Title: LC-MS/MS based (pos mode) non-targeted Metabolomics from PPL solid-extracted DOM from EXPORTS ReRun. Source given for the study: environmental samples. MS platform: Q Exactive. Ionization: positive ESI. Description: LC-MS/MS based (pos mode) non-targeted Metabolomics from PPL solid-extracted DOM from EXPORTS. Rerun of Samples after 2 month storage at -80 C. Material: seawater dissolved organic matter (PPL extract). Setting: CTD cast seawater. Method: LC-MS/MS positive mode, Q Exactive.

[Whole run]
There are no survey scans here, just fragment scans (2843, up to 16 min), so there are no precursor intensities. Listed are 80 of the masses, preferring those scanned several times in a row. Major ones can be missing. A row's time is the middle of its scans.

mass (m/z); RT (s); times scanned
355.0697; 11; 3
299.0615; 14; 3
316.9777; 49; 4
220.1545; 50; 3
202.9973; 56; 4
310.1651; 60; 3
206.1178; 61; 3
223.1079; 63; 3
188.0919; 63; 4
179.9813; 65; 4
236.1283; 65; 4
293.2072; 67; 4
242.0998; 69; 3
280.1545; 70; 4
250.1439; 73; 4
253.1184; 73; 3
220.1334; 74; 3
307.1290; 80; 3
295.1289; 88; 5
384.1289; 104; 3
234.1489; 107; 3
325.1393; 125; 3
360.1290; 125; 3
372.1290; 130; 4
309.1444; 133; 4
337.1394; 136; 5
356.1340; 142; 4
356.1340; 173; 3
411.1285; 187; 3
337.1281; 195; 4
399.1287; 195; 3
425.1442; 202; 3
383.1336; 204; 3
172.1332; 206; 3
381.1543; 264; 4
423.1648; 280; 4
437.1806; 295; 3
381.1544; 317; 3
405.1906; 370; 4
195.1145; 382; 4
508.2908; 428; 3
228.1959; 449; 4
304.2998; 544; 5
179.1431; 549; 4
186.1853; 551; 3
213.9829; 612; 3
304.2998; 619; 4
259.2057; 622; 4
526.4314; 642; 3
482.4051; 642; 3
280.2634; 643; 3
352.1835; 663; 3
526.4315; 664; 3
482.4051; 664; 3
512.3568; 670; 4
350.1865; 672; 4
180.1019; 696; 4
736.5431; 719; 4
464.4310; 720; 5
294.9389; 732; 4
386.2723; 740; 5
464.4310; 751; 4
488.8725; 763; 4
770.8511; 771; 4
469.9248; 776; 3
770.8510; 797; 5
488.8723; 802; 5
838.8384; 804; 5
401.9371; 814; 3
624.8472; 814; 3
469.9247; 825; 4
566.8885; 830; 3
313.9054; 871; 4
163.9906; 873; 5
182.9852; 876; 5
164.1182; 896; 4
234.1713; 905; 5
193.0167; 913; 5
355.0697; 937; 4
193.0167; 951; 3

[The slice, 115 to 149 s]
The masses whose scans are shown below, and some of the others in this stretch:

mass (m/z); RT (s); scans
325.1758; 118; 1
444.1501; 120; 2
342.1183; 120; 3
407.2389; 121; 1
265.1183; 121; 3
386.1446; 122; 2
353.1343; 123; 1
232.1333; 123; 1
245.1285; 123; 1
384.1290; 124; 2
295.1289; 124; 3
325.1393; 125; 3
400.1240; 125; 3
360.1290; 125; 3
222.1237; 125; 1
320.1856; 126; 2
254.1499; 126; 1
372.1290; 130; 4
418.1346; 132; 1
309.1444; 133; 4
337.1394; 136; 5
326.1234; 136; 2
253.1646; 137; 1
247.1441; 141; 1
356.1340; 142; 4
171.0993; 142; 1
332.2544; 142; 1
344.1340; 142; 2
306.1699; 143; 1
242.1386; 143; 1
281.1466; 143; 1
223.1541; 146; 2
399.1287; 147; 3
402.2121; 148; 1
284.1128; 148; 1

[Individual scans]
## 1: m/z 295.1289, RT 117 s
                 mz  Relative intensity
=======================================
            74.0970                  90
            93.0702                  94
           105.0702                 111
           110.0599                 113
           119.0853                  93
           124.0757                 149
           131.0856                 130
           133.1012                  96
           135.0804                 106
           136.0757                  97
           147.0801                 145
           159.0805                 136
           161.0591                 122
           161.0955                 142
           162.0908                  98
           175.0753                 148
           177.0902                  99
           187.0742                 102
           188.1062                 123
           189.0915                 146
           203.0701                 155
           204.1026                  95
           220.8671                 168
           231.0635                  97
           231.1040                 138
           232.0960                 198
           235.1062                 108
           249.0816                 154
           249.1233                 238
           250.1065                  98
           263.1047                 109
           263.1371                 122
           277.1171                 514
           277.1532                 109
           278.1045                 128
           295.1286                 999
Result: Tentative composition C14H19N2O5+.

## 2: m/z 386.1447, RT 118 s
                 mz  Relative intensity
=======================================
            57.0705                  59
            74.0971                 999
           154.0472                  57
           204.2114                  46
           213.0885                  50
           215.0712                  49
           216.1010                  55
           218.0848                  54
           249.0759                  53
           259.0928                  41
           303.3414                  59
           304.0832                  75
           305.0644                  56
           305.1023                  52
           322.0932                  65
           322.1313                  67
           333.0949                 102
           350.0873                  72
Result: Tentative composition C17H24NO9+. This ion alone may not settle the call.
Peak assignments: 322.0932 C15H16NO7+; 305.1023 C16H17O6+; 304.0832 C15H14NO6+; 249.0759 C13H13O5+; 74.0971 C4H12N+; 57.0705 C4H9+

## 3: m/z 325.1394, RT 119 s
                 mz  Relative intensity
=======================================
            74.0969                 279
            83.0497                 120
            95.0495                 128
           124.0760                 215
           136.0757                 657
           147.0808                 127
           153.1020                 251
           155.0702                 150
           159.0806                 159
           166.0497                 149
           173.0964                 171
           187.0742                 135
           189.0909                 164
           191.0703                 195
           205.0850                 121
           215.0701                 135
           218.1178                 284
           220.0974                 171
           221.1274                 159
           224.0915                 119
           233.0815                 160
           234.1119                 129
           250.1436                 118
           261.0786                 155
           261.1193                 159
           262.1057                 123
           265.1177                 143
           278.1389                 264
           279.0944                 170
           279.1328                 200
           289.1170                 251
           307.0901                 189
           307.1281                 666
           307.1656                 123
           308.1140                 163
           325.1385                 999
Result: Ion formula C15H21N2O6+; adduct and structure open.
Peak assignments: 325.1385 C15H21N2O6+ precursor; 308.1140 C15H18NO6+ (loss of NH3); 250.1436 C14H20NO3+ (loss of CHNO3); 233.0815 C13H13O4+ (loss of C2H8N2O2); 224.0915 C11H14NO4+; 220.0974 C12H14NO3+; 218.1178 C13H16NO2+; 215.0701 C13H11O3+; 191.0703 C11H11O3+; 189.0909 C12H13O2+; 173.0964 C12H13O+; 166.0497 C8H8NO3+; 159.0806 C11H11O+; 155.0702 C8H11O3+; 153.1020 C8H13N2O+; 147.0808 C10H11O+; 136.0757 C8H10NO+; 124.0760 C7H10NO+; 95.0495 C6H7O+; 83.0497 C5H7O+; 74.0969 C4H12N+

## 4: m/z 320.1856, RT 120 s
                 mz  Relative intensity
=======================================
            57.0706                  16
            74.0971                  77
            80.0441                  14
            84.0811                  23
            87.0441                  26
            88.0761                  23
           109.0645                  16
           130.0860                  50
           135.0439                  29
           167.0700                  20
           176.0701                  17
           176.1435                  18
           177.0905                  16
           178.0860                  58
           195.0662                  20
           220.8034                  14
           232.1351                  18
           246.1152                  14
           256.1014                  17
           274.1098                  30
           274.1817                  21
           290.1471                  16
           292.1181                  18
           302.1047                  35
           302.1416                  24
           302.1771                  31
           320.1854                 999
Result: Ion formula C18H26NO4+; adduct and structure open.
Peak assignments: 320.1854 C18H26NO4+ precursor; 274.1817 C17H24NO2+ (loss of CH2O2); 195.0662 C10H11O4+; 178.0860 C10H12NO2+; 176.1435 C12H18N+; 167.0700 C9H11O3+; 135.0439 C8H7O2+; 130.0860 C6H12NO2+; 109.0645 C7H9O+; 88.0761 C4H10NO+; 87.0441 C4H7O2+; 84.0811 C5H10N+; 74.0971 C4H12N+; 57.0706 C4H9+

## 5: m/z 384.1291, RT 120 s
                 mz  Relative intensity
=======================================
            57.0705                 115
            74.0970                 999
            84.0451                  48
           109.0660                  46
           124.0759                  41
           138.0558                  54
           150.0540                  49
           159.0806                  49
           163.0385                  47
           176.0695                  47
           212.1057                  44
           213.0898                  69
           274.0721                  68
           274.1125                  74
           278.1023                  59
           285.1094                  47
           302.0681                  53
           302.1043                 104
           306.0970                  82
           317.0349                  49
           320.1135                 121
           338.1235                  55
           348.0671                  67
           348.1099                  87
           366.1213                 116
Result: Tentative composition C17H22NO9+. This scan alone may not settle the call.
Peak assignments: 348.1099 C17H18NO7+ (loss of 2 H2O); 338.1235 C16H20NO7+ (loss of CH2O2); 320.1135 C16H18NO6+ (loss of CH2O2 + H2O); 278.1023 C14H16NO5+; 274.0721 C14H12NO5+; 163.0385 C9H7O3+; 159.0806 C11H11O+; 138.0558 C7H8NO2+; 124.0759 C7H10NO+; 109.0660 C7H9O+; 84.0451 C4H6NO+; 74.0970 C4H12N+; 57.0705 C4H9+

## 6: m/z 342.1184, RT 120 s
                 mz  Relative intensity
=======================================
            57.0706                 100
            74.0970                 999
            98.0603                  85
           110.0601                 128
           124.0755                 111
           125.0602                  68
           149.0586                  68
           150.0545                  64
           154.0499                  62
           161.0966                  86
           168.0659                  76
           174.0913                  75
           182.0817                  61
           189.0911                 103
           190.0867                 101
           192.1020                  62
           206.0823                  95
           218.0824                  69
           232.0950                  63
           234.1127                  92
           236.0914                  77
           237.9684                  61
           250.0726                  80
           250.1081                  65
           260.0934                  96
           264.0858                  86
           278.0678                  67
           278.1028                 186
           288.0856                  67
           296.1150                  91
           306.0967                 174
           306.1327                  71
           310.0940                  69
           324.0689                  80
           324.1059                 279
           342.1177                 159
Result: Likely formula C15H19NO8 ([M+H]+, ion C15H20NO8+).
Peak assignments: 342.1177 C15H20NO8+ precursor; 310.0940 C14H16NO7+ (loss of CH4O); 278.1028 C14H16NO5+ (loss of CH2O2 + H2O); 260.0934 C14H14NO4+; 250.1081 C13H16NO4+ (loss of C2H4O4); 250.0726 C12H12NO5+ (loss of C3H8O3); 234.1127 C13H16NO3+; 218.0824 C12H12NO3+; 206.0823 C11H12NO3+; 192.1020 C11H14NO2+; 190.0867 C11H12NO2+; 189.0911 C12H13O2+; 182.0817 C9H12NO3+; 174.0913 C11H12NO+; 168.0659 C8H10NO3+; 161.0966 C11H13O+; 154.0499 C7H8NO3+; 150.0545 C8H8NO2+; 125.0602 C7H9O2+; 124.0755 C7H10NO+; 110.0601 C6H8NO+; 98.0603 C5H8NO+; 74.0970 C4H12N+; 57.0706 C4H9+

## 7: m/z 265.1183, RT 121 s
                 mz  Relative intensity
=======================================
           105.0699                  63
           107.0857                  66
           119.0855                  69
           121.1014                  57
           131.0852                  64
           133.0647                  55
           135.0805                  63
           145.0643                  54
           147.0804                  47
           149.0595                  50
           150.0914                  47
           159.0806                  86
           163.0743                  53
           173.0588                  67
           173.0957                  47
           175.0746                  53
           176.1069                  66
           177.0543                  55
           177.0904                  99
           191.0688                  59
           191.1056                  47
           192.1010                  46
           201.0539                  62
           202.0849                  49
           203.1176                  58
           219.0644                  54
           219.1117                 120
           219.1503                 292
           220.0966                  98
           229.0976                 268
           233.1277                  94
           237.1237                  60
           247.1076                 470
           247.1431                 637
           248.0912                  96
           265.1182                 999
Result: Tentative composition C13H17N2O4+.

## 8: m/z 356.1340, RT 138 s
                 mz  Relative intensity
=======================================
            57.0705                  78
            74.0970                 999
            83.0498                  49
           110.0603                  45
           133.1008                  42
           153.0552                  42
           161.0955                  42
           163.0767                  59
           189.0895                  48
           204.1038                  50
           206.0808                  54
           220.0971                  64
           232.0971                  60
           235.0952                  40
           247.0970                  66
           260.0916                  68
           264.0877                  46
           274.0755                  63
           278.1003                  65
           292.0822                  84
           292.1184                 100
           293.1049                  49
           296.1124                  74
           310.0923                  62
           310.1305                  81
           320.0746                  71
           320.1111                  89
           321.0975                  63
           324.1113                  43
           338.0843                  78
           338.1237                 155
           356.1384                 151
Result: Ion formula C16H22NO8+; adduct and structure open.
Peak assignments: 356.1384 C16H22NO8+ precursor; 338.1237 C16H20NO7+ (loss of H2O); 321.0975 C16H17O7+ (loss of H2O + NH3); 310.0923 C14H16NO7+ (loss of C2H6O); 292.1184 C15H18NO5+ (loss of CH2O2 + H2O); 292.0822 C14H14NO6+; 264.0877 C13H14NO5+ (loss of C3H8O3); 260.0916 C14H14NO4+; 247.0970 C14H15O4+; 232.0971 C13H14NO3+; 220.0971 C12H14NO3+; 206.0808 C11H12NO3+; 163.0767 C10H11O2+; 153.0552 C8H9O3+; 133.1008 C10H13+; 110.0603 C6H8NO+; 83.0498 C5H7O+; 74.0970 C4H12N+; 57.0705 C4H9+

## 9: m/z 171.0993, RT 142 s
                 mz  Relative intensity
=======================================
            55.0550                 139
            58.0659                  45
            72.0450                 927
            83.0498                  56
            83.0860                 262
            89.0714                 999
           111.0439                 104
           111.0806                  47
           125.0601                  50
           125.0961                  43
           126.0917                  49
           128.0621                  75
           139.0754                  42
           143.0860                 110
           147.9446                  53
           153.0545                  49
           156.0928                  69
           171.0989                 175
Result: Low-mass fragments fit 125.0601 C7H9O2+, 111.0439 C6H7O2+.

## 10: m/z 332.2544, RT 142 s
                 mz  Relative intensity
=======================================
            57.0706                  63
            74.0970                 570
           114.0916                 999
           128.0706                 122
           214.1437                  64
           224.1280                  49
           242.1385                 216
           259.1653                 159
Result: Tentative composition C16H34N3O4+.
Peak assignments: 259.1653 C12H23N2O4+ (loss of C4H11N); 214.1437 C11H20NO3+; 128.0706 C6H10NO2+; 114.0916 C6H12NO+; 74.0970 C4H12N+; 57.0706 C4H9+

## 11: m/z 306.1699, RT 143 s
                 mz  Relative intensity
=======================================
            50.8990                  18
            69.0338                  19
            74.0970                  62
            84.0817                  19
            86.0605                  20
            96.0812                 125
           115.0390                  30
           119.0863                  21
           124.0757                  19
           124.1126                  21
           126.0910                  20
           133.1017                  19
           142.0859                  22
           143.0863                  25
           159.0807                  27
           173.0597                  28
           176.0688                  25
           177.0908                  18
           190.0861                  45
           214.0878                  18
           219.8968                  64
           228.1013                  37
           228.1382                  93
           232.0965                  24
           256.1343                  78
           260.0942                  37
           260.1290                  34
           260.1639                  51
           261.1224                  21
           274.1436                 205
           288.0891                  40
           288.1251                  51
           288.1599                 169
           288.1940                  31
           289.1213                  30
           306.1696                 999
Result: Likely formula C17H23NO4 ([M+H]+, ion C17H24NO4+).
Peak assignments: 306.1696 C17H24NO4+ precursor; 288.1599 C17H22NO3+ (loss of H2O); 274.1436 C16H20NO3+ (loss of CH4O); 260.1290 C15H18NO3+ (loss of C2H6O); 256.1343 C16H18NO2+; 228.1382 C15H18NO+ (loss of C2H6O3); 190.0861 C11H12NO2+; 177.0908 C11H13O2+; 173.0597 C11H9O2+; 159.0807 C11H11O+; 143.0863 C11H11+; 142.0859 C7H12NO2+; 133.1017 C10H13+; 126.0910 C7H12NO+; 124.1126 C8H14N+; 124.0757 C7H10NO+; 119.0863 C9H11+; 115.0390 C5H7O3+; 96.0812 C6H10N+; 86.0605 C4H8NO+; 84.0817 C5H10N+; 74.0970 C4H12N+; 69.0338 C4H5O+

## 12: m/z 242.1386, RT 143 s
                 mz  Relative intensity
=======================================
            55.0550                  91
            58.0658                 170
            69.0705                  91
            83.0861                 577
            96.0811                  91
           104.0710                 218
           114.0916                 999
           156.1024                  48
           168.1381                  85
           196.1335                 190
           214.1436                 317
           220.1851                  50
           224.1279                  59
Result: Ion formula C12H20NO4+; adduct and structure open. This scan alone may not settle the call.
Peak assignments: 224.1279 C12H18NO3+ (loss of H2O); 214.1436 C11H20NO3+ (loss of CO); 196.1335 C11H18NO2+ (loss of CH2O2); 168.1381 C10H18NO+ (loss of C2H2O3); 156.1024 C8H14NO2+ (loss of C4H6O2); 114.0916 C6H12NO+; 104.0710 C4H10NO2+; 96.0811 C6H10N+; 83.0861 C6H11+; 69.0705 C5H9+; 58.0658 C3H8N+; 55.0550 C4H7+

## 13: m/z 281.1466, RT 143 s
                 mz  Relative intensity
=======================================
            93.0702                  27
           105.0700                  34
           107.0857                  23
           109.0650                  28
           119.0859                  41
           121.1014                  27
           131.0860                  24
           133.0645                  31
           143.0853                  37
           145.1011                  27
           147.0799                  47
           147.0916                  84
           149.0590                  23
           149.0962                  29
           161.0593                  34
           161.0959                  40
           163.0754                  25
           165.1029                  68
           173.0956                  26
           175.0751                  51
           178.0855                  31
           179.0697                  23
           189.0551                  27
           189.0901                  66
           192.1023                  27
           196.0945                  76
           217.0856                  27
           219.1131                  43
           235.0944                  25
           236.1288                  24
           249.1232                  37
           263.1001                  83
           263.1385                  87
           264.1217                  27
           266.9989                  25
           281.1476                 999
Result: Tentative composition C12H22N2NaO4+. This ion alone may not settle the call.
Peak assignments: 281.1476 C12H22N2NaO4+ precursor; 264.1217 C12H19NNaO4+ (loss of NH3); 235.0944 C11H16NaO4+ (loss of CH6N2); 196.0945 C8H15NNaO3+ (loss of C4H7NO); 192.1023 C11H14NO2+; 189.0901 C10H14NaO2+ (loss of C2H8N2O2); 175.0751 C11H11O2+; 165.1029 C9H13N2O+; 163.0754 C10H11O2+; 161.0959 C11H13O+; 161.0593 C10H9O2+; 149.0962 C10H13O+; 147.0916 C9H11N2+; 145.1011 C11H13+; 143.0853 C11H11+; 133.0645 C9H9O+; 131.0860 C10H11+; 121.1014 C9H13+; 119.0859 C9H11+; 109.0650 C7H9O+; 107.0857 C8H11+; 105.0700 C8H9+; 93.0702 C7H9+

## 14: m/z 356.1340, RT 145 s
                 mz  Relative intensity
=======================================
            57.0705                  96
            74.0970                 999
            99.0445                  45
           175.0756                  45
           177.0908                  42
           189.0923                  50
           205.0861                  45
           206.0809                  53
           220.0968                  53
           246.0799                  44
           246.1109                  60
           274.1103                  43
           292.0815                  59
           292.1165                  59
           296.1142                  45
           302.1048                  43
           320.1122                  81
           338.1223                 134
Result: Ion formula C16H22NO8+; adduct and structure open.
Peak assignments: 296.1142 C14H18NO6+ (loss of C2H4O2); 292.0815 C14H14NO6+; 220.0968 C12H14NO3+; 206.0809 C11H12NO3+; 205.0861 C12H13O3+; 189.0923 C12H13O2+; 177.0908 C11H13O2+; 175.0756 C11H11O2+; 99.0445 C5H7O2+; 74.0970 C4H12N+; 57.0705 C4H9+

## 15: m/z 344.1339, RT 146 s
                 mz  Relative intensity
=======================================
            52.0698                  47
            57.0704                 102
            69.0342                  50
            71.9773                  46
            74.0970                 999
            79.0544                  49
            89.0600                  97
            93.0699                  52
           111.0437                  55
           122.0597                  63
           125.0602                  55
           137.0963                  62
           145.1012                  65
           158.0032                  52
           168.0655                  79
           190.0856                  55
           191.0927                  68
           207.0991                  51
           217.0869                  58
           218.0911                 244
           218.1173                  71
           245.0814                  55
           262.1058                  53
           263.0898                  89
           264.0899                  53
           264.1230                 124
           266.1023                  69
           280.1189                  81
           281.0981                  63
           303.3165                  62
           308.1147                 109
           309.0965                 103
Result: Tentative composition C15H22NO8+.
Peak assignments: 308.1147 C15H18NO6+ (loss of 2 H2O); 280.1189 C14H18NO5+ (loss of CH2O2 + H2O); 266.1023 C13H16NO5+ (loss of C2H6O3); 264.1230 C14H18NO4+ (loss of CH4O4); 245.0814 C14H13O4+; 218.1173 C13H16NO2+; 217.0869 C13H13O3+; 191.0927 C8H15O5+; 168.0655 C8H10NO3+; 145.1012 C11H13+; 137.0963 C9H13O+; 125.0602 C7H9O2+; 122.0597 C7H8NO+; 111.0437 C6H7O2+; 93.0699 C7H9+; 89.0600 C4H9O2+; 79.0544 C6H7+; 74.0970 C4H12N+; 69.0342 C4H5O+; 57.0704 C4H9+

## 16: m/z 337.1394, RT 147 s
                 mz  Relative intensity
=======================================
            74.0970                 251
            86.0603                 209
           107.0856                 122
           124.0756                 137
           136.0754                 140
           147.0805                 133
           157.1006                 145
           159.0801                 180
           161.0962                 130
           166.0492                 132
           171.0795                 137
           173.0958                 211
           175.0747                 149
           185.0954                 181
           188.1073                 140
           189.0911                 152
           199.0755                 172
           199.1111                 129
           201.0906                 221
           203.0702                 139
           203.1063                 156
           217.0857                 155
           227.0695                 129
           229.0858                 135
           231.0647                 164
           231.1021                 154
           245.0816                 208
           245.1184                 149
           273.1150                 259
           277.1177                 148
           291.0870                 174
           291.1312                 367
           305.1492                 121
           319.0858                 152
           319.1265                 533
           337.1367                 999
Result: Low-mass fragments fit 161.0962 C11H13O+, 147.0805 C10H11O+, 124.0756 C7H10NO+, 107.0856 C8H11+, 86.0603 C4H8NO+, 74.0970 C4H12N+.

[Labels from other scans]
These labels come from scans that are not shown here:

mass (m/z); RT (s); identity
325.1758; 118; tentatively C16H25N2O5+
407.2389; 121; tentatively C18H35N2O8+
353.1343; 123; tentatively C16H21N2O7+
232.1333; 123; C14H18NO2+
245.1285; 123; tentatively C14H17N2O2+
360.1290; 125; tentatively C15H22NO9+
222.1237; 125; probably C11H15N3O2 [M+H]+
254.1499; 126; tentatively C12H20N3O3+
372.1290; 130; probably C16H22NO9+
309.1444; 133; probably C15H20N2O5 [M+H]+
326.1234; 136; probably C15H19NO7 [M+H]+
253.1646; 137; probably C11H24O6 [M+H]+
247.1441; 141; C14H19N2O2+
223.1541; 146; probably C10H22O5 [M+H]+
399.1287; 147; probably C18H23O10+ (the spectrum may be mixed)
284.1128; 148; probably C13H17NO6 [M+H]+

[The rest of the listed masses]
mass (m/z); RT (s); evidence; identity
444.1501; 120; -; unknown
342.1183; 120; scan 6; probably C15H19NO8 [M+H]+
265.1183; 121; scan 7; tentatively C13H17N2O4+
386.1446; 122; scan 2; tentatively C17H24NO9+
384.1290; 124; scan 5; tentatively C17H22NO9+
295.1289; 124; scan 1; tentatively C14H19N2O5+
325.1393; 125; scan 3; C15H21N2O6+
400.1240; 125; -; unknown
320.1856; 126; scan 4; C18H26NO4+
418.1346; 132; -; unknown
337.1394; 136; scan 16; unknown
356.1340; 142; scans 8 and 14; C16H22NO8+
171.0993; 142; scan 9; unknown
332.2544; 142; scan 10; tentatively C16H34N3O4+
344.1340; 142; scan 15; tentatively C15H22NO8+
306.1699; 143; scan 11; probably C17H23NO4 [M+H]+
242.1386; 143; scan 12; probably C12H20NO4+
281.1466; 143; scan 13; tentatively C12H22N2NaO4+
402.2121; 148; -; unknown